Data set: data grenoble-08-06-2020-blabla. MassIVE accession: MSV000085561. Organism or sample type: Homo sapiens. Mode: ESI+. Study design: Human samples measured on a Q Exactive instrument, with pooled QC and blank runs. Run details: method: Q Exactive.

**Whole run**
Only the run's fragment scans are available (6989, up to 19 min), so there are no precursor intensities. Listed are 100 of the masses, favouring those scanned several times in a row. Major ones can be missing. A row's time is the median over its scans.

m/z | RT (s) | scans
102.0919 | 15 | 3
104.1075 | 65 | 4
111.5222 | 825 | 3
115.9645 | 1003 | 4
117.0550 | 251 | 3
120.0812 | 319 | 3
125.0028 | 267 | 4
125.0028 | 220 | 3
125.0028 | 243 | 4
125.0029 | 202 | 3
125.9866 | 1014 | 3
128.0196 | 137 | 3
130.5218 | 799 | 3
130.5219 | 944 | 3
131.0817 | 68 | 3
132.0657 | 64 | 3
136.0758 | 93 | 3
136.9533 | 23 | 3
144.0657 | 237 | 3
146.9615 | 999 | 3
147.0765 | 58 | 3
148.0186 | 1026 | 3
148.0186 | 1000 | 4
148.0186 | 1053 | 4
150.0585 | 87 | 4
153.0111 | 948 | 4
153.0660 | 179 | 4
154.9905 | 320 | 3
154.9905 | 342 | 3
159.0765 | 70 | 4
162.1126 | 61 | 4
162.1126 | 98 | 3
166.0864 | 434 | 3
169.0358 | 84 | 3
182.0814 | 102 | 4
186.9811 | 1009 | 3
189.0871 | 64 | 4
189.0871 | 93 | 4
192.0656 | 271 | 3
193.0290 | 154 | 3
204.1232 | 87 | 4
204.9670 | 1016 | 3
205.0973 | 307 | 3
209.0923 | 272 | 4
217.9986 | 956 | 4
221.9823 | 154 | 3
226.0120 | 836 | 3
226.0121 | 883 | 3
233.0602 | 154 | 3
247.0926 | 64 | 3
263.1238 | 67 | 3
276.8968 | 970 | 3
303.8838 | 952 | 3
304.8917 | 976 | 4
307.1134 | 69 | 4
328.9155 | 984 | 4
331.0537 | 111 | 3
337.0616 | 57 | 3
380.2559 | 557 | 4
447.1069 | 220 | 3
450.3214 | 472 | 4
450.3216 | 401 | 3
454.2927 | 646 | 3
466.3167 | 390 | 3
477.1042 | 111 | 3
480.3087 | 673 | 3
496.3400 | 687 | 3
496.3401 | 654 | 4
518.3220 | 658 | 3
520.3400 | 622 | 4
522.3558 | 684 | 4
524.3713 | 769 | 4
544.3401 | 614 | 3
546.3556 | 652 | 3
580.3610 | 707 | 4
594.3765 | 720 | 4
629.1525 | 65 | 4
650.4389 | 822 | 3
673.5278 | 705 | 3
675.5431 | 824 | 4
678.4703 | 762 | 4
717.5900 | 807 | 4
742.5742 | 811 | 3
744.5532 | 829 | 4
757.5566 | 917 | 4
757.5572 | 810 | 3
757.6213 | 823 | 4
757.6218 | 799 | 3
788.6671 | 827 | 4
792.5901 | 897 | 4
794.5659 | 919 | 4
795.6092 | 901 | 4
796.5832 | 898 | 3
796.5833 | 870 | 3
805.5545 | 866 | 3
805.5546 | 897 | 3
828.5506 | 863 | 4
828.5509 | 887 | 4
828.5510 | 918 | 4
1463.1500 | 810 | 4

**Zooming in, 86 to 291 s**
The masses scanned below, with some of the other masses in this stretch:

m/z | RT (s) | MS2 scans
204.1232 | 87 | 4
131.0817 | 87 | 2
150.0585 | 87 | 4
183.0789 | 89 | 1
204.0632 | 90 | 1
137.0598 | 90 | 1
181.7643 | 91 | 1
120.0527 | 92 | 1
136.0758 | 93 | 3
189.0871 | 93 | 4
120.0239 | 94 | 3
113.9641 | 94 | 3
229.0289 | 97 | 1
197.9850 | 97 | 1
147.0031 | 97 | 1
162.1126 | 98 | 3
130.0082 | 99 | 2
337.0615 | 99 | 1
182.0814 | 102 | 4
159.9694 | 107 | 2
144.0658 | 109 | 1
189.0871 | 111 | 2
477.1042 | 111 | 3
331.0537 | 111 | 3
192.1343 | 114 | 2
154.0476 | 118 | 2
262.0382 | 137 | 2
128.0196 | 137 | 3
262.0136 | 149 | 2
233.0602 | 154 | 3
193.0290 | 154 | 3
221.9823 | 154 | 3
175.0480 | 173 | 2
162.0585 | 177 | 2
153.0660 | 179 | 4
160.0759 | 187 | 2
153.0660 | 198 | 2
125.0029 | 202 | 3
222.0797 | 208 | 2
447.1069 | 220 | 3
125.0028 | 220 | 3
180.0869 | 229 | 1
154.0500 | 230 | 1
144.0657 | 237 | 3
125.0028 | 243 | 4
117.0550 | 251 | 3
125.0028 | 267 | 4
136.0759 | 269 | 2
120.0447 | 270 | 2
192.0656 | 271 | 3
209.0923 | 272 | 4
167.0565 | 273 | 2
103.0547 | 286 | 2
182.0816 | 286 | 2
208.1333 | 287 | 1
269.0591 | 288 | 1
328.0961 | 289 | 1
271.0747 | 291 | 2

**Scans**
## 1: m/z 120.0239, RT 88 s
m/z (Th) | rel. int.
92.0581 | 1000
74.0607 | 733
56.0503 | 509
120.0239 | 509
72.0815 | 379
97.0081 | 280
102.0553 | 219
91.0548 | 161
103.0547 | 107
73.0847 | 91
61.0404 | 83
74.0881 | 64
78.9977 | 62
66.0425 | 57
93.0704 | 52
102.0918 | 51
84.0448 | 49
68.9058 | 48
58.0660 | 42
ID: Not annotated.

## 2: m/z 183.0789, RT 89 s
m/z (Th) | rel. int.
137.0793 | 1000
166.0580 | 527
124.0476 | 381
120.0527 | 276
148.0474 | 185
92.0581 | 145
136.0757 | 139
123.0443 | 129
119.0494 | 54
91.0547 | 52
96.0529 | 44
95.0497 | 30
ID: Fragments with one fitting formula: 91.0547 C7H7+.

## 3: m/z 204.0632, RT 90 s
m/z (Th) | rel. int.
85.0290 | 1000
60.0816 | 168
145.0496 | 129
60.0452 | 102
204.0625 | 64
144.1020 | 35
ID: Tentative composition C9H11NNaO3+. This ion alone may not settle the call. Estimated probability 0.86.
Peak formulas, by exact mass:
60.0452 C2H6NO+ (loss of C7H5NaO2)
85.0290 C4H5O2+ (loss of C5H6NNaO)
145.0496 C7H8NNaO+•
204.0625 precursor

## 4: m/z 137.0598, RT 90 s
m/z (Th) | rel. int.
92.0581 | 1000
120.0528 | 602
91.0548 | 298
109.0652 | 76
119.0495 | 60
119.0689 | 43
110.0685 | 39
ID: Likely formula C8H8O2 ([M+H]+, ion C8H9O2+). Much of the strong signal is not assigned to this ion.

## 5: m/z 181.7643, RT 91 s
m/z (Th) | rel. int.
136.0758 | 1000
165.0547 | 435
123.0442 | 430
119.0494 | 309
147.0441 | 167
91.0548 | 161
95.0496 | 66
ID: Unassigned.

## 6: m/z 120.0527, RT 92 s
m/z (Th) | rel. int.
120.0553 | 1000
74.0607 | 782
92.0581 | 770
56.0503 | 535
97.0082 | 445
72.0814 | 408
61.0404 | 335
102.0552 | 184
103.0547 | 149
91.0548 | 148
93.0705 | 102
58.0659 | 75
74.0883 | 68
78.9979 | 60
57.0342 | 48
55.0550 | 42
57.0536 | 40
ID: Tentative composition C8H7O+. The selected precursor is its M+1 isotope peak.

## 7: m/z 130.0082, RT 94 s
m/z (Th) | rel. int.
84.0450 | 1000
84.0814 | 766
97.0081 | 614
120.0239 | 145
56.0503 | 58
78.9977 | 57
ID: Likely aluminium adduct ion: AlC3H5NO3+. Estimated probability 0.52.

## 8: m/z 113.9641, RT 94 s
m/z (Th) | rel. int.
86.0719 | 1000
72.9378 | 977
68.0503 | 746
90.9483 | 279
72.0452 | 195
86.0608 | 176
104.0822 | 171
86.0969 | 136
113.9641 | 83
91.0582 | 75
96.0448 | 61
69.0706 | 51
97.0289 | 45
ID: Likely iron adduct ion: FeC2H4NO+. Estimated probability 0.97.

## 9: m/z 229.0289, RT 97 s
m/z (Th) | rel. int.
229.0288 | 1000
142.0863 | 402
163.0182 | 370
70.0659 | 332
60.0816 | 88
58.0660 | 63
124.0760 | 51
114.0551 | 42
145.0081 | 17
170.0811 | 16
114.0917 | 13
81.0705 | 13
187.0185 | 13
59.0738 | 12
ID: Fragments with one fitting formula: 114.0551 C5H8NO2+, 70.0659 C4H8N+. Commonly read as 70.0659 (proline immonium), though other structures fit.

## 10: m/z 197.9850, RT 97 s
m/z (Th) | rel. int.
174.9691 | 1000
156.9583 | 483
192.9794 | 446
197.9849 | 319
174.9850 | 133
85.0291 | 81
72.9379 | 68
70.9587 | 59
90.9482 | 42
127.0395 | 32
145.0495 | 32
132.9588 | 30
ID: Likely inorganic or metal-containing ion. Estimated probability 0.80.

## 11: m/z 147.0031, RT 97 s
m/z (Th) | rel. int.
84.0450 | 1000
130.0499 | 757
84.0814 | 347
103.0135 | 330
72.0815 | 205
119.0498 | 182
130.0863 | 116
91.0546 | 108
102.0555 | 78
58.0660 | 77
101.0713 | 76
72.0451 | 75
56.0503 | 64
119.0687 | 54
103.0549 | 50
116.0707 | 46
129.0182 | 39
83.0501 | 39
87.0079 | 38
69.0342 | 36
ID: Neutral losses: CO2 to 103.0135.

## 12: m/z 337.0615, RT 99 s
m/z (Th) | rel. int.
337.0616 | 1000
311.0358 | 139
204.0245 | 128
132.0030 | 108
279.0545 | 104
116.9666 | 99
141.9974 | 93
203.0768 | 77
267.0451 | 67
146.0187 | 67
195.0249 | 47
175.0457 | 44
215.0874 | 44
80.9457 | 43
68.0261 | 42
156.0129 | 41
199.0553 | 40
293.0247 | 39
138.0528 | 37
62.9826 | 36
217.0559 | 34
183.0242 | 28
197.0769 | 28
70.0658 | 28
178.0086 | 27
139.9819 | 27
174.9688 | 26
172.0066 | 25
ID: Fragments with one fitting formula: 70.0658 C4H8N+. Commonly read as 70.0658 (proline immonium), though other structures fit.

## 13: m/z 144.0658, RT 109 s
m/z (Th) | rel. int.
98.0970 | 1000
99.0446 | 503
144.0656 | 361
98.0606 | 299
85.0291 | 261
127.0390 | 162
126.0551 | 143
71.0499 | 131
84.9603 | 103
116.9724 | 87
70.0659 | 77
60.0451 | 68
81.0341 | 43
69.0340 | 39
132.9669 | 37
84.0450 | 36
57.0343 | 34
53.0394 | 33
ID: Composition C6H10NO3+; not identified further. Estimated probability 1.00.
Peak formulas, by exact mass:
60.0451 C2H6NO+ (loss of C4H4O2)
70.0659 C4H8N+ (loss of C2H2O3)
71.0499 C4H7O+ (loss of C2H3NO2)
81.0341 C5H5O+ (loss of CH5NO2)
85.0291 C4H5O2+ (loss of C2H5NO)
98.0606 C5H8NO+ (loss of CH2O2)
99.0446 C5H7O2+ (loss of CH3NO)
126.0551 C6H8NO2+ (loss of H2O)
127.0390 C6H7O3+ (loss of NH3)
144.0656 precursor

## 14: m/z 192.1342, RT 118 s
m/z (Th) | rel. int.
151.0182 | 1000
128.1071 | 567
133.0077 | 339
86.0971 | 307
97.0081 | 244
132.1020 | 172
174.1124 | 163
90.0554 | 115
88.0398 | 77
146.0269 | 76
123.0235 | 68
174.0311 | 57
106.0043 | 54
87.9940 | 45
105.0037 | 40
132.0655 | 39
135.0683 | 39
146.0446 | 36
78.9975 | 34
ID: Composition C7H18N3O3+; not identified further. This scan alone may not settle the call. Much of the strong signal is not assigned to this ion.

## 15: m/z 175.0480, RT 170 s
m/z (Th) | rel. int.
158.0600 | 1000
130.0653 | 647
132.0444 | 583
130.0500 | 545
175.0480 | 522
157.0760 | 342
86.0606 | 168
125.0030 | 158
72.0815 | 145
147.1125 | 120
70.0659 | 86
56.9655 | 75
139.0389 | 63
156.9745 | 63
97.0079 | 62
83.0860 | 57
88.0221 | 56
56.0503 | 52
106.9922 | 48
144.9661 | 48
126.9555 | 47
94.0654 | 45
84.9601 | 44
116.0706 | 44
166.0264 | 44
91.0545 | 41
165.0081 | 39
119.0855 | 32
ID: Composition C7H8N2NaO2+; not identified further. This ion alone may not settle the call.

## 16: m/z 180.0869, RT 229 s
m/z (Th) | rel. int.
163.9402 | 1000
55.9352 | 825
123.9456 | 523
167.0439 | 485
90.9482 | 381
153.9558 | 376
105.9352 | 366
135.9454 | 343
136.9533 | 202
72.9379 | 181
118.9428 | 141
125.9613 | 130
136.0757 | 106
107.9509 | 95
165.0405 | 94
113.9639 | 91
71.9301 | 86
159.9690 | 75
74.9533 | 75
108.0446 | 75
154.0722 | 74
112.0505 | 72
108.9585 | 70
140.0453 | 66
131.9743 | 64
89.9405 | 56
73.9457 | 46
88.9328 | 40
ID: Tentative composition C6H14NO5+. This ion alone may not settle the call. Much of the strong signal is not assigned to this ion.

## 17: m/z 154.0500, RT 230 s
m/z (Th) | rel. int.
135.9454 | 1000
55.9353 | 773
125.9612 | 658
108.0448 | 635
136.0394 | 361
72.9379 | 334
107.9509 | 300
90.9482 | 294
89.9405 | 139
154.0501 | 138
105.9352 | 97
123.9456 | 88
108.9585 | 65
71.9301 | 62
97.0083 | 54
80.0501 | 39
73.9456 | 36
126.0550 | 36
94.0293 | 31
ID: Tentative composition C7H8NO3+. Much of the strong signal is not assigned to this ion.

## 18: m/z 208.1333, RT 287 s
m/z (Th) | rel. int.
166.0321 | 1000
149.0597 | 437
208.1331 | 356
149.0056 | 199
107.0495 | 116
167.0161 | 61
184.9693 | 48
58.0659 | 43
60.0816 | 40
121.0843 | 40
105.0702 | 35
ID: Composition C12H18NO2+; not identified further.

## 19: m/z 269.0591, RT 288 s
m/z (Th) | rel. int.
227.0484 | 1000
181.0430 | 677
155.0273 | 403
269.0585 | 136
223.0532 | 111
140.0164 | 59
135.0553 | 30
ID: Likely formula C11H12N2O4S ([M+H]+, ion C11H13N2O4S+). Estimated probability 0.85.
Peak formulas, by exact mass:
140.0164 C6H6NOS+ (loss of C5H7NO3)
155.0273 C6H7N2OS+ (loss of C5H6O3)
181.0430 C8H9N2OS+ (loss of C3H4O3)
227.0484 C9H11N2O3S+ (loss of C2H2O)
269.0585 precursor

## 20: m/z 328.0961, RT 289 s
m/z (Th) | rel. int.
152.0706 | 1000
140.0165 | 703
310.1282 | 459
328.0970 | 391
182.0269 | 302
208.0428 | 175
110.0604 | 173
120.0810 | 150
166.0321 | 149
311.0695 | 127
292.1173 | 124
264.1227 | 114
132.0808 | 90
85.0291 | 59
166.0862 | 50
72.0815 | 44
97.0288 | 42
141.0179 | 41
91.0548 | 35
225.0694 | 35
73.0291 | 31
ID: Tentative composition C13H18N3O5S+. Estimated probability 0.72.
Peak formulas, by exact mass:
72.0815 C4H10N+
85.0291 C4H5O2+
97.0288 C5H5O2+
110.0604 C6H8NO+
120.0810 C8H10N+
132.0808 C9H10N+ (loss of C4H8N2O5S)
140.0165 C6H6NOS+ (loss of C7H12N2O4)
152.0706 C8H10NO2+ (loss of C5H8N2O3S)
166.0321 C8H8NOS+ (loss of C5H10N2O4)
166.0862 C9H12NO2+ (loss of C4H6N2O3S)
182.0269 C8H8NO2S+ (loss of C5H10N2O3)
208.0428 C10H10NO2S+ (loss of C3H8N2O3)
328.0970 precursor

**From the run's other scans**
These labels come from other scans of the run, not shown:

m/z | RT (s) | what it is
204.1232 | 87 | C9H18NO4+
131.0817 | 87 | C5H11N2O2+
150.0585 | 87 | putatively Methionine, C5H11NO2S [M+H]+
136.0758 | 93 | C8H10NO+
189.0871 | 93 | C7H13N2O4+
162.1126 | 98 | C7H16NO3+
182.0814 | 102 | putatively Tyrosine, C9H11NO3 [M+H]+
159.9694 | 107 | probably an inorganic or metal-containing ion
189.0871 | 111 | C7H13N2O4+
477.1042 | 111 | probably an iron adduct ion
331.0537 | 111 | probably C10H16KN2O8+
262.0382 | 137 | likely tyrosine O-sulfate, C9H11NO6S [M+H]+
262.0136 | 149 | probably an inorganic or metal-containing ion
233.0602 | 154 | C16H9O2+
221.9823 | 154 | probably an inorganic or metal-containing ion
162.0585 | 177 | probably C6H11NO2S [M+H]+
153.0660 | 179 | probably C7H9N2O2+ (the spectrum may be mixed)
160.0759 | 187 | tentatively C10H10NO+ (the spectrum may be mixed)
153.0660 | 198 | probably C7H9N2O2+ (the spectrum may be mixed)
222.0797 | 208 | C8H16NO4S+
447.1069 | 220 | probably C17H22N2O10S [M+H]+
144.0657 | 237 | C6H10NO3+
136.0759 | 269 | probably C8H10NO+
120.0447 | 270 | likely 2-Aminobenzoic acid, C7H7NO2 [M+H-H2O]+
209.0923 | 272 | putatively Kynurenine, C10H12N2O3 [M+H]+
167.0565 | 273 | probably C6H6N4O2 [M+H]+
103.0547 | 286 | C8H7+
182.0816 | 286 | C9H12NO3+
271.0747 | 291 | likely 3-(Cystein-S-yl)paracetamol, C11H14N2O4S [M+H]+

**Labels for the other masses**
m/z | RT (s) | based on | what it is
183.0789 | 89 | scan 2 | unknown
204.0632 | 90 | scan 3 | tentatively C9H11NNaO3+
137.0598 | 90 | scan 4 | probably C8H8O2 [M+H]+ (the spectrum may be mixed)
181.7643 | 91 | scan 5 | unknown
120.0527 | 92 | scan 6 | perhaps an isotope peak of C8H7O+
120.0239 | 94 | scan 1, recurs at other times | unknown (perhaps background, or a peak's tail)
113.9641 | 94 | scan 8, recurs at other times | probably an iron adduct ion (perhaps background, or a peak's tail)
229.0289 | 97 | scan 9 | unknown
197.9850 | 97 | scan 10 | probably an inorganic or metal-containing ion
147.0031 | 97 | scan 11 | unknown
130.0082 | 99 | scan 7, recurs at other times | probably an aluminium adduct ion (perhaps background, or a peak's tail)
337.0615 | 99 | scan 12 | unknown
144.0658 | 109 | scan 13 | C6H10NO3+
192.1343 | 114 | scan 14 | probably C7H18N3O3+ (the spectrum may be mixed)
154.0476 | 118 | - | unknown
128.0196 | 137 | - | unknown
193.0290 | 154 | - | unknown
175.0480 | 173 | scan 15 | probably C7H8N2NaO2+
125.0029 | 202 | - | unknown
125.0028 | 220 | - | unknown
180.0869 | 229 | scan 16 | tentatively C6H14NO5+ (the spectrum may be mixed)
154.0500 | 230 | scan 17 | tentatively C7H8NO3+ (the spectrum may be mixed)
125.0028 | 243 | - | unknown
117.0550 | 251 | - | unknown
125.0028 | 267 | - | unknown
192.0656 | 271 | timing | probably [M+H-NH3]+ of the molecule that gives 209.0923 (putatively Kynurenine)
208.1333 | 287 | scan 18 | probably C12H18NO2+
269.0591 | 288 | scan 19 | probably C11H12N2O4S [M+H]+
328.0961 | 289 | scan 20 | tentatively C13H18N3O5S+

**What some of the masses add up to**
- At 272 s, 2 masses probably come from one molecule, putatively Kynurenine (C10H12N2O3): 209.0923 [M+H]+ and 192.0656 [M+H-NH3]+.